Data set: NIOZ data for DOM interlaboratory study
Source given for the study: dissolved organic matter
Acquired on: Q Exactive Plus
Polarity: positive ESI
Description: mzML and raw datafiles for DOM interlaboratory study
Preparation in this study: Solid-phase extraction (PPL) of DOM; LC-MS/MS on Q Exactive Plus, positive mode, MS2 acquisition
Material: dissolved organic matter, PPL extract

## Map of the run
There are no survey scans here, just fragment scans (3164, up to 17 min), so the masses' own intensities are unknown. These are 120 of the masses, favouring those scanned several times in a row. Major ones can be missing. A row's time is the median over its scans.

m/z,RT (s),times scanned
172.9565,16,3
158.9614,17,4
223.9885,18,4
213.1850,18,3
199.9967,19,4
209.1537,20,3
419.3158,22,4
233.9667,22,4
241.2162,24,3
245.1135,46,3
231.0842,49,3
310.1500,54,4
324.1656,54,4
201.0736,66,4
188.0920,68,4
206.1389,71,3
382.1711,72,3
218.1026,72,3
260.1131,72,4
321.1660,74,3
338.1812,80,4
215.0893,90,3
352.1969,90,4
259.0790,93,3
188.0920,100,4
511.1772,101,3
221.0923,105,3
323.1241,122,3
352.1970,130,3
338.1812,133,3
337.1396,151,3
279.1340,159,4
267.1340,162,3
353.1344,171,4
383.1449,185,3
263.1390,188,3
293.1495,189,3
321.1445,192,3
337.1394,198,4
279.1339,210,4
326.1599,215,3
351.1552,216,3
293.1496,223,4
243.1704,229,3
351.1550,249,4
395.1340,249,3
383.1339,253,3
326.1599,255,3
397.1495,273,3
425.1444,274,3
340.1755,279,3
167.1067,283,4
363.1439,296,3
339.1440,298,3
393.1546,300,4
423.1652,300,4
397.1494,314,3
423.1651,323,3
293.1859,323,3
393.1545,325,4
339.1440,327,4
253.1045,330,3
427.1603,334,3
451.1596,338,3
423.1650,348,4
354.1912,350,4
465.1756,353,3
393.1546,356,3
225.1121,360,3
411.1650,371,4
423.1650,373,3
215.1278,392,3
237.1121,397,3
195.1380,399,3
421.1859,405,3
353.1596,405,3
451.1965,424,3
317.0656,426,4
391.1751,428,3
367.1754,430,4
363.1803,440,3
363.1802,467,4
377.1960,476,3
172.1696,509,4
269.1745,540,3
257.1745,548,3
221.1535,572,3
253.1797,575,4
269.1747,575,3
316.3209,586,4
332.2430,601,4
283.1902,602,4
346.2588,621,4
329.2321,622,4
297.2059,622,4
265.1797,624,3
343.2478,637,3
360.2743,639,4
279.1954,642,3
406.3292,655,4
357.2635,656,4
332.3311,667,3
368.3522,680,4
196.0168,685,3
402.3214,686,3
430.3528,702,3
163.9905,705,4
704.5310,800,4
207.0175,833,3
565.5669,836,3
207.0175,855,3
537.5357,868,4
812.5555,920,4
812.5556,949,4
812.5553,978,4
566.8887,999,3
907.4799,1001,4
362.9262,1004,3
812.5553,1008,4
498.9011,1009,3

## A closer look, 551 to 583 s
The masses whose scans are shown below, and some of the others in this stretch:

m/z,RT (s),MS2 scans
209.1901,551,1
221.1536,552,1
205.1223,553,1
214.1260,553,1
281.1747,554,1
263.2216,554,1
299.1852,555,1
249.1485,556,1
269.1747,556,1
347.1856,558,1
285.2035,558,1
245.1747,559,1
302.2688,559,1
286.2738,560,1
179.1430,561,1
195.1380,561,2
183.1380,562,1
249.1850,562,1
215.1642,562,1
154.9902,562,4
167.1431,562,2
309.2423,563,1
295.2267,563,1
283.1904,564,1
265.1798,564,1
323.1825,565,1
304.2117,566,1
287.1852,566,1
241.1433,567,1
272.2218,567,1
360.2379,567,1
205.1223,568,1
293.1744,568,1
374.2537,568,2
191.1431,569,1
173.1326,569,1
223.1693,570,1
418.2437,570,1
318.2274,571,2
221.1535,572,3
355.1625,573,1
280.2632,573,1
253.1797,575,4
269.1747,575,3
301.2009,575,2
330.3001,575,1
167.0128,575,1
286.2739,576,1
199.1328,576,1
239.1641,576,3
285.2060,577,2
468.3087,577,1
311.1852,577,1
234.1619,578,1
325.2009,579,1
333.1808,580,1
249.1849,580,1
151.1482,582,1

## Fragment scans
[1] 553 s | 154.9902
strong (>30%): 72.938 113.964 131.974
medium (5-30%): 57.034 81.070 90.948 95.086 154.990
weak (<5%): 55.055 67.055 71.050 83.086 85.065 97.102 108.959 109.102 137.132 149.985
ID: Reads as inorganic or metal-containing ion. Estimated probability 0.80.

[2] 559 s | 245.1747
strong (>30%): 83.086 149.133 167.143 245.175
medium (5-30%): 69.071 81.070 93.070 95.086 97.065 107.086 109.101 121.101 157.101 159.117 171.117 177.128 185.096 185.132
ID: C13H25O4+; most likely C13H24O4 as [M+H]+. No structure assigned. Estimated probability 0.93.
Structure candidates for C13H24O4 [M+H]+, most likely first:
- 0.07 12-methoxy-12-oxododecanoic acid, COC(=O)CCCCCCCCCCC(=O)O
- 0.03 Brassylic acid, O=C(O)CCCCCCCCCCCC(=O)O
- 0.90 other

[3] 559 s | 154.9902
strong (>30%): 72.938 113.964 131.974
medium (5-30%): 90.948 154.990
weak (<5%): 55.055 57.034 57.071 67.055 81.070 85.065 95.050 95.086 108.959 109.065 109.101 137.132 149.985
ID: Reads as inorganic or metal-containing ion. Estimated probability 0.80.

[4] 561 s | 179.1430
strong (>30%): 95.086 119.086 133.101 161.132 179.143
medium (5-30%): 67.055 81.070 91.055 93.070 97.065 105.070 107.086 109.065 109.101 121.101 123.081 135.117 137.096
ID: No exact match. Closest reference: 10-Hydroxydecanoic acid, O=C(O)CCCCCCCCCO ([M+H-2H2O]+ 153.1274), shifted by +26.0157 (+C2H2). That gives C12H19O+. Probably C2H2 more (two carbons and a double bond); the site is not known. The link is tentative.

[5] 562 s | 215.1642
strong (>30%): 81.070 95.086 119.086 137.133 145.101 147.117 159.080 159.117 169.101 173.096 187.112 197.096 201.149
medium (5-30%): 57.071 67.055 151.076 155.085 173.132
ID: C12H23O3+; most likely C12H22O3 as [M+H]+. No structure assigned. Estimated probability 0.97.

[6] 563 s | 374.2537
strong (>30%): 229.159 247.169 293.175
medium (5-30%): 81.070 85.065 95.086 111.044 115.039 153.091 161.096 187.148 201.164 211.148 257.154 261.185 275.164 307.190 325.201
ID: C19H36NO6+; most likely C19H32O6 as [M+NH4]+. No structure assigned. Estimated probability 0.99.

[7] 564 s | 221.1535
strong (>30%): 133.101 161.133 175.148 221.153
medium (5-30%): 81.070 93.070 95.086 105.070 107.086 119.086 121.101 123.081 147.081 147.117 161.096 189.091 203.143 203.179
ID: Level 3: related to the [M+H-2H2O]+ ion of 5-hydroxyculmorin, CC1(C)C(O)CCC2(C)C3C(O)CC2(C)C(O)C31, with +O -CH2 (+1.9793 Da). Ion formula C14H21O2+. The link is tentative.

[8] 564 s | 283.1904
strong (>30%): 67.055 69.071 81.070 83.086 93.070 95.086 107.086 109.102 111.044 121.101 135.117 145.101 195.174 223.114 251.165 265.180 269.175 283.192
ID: Composition C16H27O4+; not identified further. Estimated probability 0.99.

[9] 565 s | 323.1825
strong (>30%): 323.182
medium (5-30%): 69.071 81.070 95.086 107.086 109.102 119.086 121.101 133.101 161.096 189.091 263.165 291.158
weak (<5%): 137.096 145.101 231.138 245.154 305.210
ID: C16H28NaO5+; most likely C16H28O5 as [M+Na]+. No structure assigned. Another ion of the same compound would help confirm this. Estimated probability 0.84.

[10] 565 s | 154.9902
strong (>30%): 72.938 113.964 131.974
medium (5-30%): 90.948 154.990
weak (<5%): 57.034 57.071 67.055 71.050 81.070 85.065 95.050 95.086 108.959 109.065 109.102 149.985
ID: Reads as inorganic or metal-containing ion. Estimated probability 0.80.

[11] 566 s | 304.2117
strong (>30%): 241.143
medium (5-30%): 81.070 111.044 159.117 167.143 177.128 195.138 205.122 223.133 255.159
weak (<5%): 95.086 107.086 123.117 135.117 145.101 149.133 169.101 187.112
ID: C15H30NO5+; most likely C15H26O5 as [M+NH4]+. No structure assigned. Estimated probability 0.98.

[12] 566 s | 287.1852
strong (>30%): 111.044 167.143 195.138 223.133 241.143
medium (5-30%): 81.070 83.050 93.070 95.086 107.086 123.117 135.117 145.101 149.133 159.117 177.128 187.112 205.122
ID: Appears at about the same time as scan 11, and the two masses fit one molecule, C15H26O5, as [M+NH4]+ there and [M+H]+ here. The ion is then C15H27O5+.

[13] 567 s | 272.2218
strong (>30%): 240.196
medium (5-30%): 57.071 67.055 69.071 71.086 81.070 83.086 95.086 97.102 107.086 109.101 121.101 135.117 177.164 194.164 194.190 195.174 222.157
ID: C15H30NO3+; most likely C15H29NO3 as [M+H]+. No structure assigned. Estimated probability 0.96.

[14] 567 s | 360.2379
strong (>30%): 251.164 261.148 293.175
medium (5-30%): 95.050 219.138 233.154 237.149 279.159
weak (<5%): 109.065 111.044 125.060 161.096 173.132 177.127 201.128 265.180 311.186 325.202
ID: C18H34NO6+; most likely C18H30O6 as [M+NH4]+. No structure assigned. Estimated probability 1.00.

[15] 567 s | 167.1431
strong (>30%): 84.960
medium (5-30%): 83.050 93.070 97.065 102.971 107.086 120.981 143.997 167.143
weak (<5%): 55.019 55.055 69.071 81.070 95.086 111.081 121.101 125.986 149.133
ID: Composition C11H19O+; not identified further. Possibly formed in the source. Some main peaks are unassigned, so the spectrum may be mixed.

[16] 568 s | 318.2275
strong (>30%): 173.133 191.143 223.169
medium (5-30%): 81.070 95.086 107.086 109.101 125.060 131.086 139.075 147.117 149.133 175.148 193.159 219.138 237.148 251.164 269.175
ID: Composition C16H32NO5+; not identified further. Estimated probability 1.00.

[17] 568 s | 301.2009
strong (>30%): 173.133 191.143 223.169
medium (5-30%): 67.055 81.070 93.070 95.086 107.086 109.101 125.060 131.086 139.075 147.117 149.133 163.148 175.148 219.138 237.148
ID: C16H29O5+; most likely C16H28O5 as [M+H]+. No structure assigned. Estimated probability 0.96.

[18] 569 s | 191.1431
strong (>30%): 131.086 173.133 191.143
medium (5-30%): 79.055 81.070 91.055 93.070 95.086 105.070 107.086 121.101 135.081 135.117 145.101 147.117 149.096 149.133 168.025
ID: Composition C13H19O+; not identified further. Estimated probability 1.00.

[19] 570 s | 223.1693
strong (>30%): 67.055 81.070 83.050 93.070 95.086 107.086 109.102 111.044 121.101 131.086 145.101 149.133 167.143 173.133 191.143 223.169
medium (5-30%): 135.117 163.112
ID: Composition C14H23O2+; not identified further. Estimated probability 1.00.

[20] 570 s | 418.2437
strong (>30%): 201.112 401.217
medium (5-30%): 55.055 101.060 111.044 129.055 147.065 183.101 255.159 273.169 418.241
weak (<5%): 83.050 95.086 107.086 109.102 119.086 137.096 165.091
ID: Composition C20H36NO8+; not identified further. Estimated probability 1.00.

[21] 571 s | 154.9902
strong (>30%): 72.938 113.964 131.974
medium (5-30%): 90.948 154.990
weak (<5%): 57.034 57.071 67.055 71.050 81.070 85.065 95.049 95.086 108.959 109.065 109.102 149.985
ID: Reads as inorganic or metal-containing ion. Estimated probability 0.80.

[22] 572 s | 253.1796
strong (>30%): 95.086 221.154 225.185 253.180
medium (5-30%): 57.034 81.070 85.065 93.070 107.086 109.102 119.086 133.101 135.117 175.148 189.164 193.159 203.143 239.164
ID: Composition C15H25O3+; not identified further. Estimated probability 1.00.

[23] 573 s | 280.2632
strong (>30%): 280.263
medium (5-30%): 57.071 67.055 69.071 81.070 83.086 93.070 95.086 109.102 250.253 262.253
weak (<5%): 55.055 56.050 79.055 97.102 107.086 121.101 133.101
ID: Composition C18H34NO+; not identified further. Estimated probability 0.99.

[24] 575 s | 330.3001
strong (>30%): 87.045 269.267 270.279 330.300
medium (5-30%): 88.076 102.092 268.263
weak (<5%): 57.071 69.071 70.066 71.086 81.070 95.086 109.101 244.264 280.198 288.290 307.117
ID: Composition C19H40NO3+; not identified further. Estimated probability 0.98.
Structure candidates for C19H39NO3 [M+H]+, most likely first:
- 0.14 CCCCCCCCCCCCCN(CCO)CCOC(C)=O (in silico)
- 0.86 other

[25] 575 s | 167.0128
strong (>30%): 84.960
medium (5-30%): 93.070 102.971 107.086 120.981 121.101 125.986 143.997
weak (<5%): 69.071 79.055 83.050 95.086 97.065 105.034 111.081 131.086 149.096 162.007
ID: Reads as inorganic or metal-containing ion. A better scan would help confirm this. Estimated probability 0.78.

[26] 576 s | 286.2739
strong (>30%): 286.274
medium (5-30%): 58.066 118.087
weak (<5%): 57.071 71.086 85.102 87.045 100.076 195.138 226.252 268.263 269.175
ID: Composition C17H36NO2+; not identified further. Estimated probability 1.00.
Structure candidates for C17H36NO2 [M]+, most likely first:
- 0.43 2-carboxyethyl-dodecyl-dimethylazanium, CCCCCCCCCCCC[N+](C)(C)CCC(=O)O
- 0.57 other

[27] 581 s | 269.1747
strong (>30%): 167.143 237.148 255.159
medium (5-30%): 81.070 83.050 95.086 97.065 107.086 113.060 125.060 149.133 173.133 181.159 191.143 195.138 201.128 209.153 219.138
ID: Precursor loses CH4O to 237.148, C2H4O2 to 209.153. C15H25O4+; most likely C15H24O4 as [M+H]+. No structure assigned. Estimated probability 0.87.

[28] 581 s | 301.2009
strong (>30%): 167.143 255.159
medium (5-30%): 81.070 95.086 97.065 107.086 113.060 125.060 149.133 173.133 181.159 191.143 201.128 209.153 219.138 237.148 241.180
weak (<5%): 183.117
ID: Precursor loses C2H6O to 255.159. C16H29O5+; most likely C16H28O5 as [M+H]+. No structure assigned. Estimated probability 0.88.

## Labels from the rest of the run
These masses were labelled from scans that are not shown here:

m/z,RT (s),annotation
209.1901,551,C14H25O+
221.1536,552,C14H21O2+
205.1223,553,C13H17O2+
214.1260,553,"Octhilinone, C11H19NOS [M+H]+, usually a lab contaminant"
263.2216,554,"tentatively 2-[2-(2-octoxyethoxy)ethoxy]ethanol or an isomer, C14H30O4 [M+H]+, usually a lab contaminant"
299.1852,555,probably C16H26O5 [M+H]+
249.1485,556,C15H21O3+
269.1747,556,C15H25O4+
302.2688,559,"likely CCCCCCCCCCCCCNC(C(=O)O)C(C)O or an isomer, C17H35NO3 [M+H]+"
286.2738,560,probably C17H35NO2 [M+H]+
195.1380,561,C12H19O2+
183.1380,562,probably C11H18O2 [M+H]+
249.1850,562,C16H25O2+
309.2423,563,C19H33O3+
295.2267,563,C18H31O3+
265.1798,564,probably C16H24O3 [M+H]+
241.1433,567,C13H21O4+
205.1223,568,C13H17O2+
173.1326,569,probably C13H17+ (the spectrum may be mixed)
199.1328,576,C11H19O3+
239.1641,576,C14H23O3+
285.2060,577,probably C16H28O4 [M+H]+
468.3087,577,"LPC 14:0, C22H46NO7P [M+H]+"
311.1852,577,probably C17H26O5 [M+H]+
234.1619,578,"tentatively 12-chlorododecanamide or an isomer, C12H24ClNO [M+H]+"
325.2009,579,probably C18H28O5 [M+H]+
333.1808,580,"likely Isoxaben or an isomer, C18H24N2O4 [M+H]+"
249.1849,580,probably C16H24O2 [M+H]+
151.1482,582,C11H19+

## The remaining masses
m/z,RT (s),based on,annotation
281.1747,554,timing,probably [M+H-H2O]+ of the molecule that gives 299.1852 (C16H26O5)
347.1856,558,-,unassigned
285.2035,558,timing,"probably [M+Na]+ of the molecule that gives 263.2216 (tentatively 2-[2-(2-octoxyethoxy)ethoxy]ethanol or an isomer), usually a lab contaminant"
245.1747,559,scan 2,probably C13H24O4 [M+H]+
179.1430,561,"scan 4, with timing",probably [M+H-2H2O]+ of the molecule that gives 215.1642 (C12H22O3)
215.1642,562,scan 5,probably C12H22O3 [M+H]+
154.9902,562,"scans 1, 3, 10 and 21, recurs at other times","probably an inorganic or metal-containing ion (perhaps background, or a peak's tail)"
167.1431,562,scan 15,probably C11H19O+ (the spectrum may be mixed)
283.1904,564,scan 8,C16H27O4+
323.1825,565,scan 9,probably C16H28O5 [M+Na]+
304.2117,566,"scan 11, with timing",probably [M+NH4]+ of the molecule that gives 287.1852 (C15H26O5)
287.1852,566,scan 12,probably C15H26O5 [M+H]+
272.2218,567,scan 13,probably C15H29NO3 [M+H]+
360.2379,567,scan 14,probably C18H30O6 [M+NH4]+
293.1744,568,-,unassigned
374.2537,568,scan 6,probably C19H32O6 [M+NH4]+
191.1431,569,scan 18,C13H19O+
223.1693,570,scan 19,C14H23O2+
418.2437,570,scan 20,C20H36NO8+
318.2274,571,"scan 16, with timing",probably [M+NH4]+ of the molecule that gives 301.2009 (C16H28O5)
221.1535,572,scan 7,C14H21O2+
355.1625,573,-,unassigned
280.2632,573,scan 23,C18H34NO+
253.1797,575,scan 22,C15H25O3+
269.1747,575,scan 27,probably C15H24O4 [M+H]+
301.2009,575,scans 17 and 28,probably C16H28O5 [M+H]+
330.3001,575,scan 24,C19H40NO3+
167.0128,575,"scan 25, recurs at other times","probably an inorganic or metal-containing ion (perhaps background, or a peak's tail)"
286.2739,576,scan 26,C17H36NO2+

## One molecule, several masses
- At 554 s, 2 masses probably come from one molecule, tentatively 2-[2-(2-octoxyethoxy)ethoxy]ethanol or an isomer (C14H30O4), usually a lab contaminant: 263.2216 [M+H]+ and 285.2035 [M+Na]+.
- At 555 s, 2 masses probably come from one molecule, C16H26O5: 299.1852 [M+H]+ and 281.1747 [M+H-H2O]+.
- At 562 s, 2 masses probably come from one molecule, C12H22O3: 215.1642 [M+H]+ and 179.1430 [M+H-2H2O]+.
- At 566 s, 2 masses probably come from one molecule, C15H26O5: 287.1852 [M+H]+ and 304.2117 [M+NH4]+.
- At 575 s, 2 masses probably come from one molecule, C16H28O5: 301.2009 [M+H]+ and 318.2274 [M+NH4]+.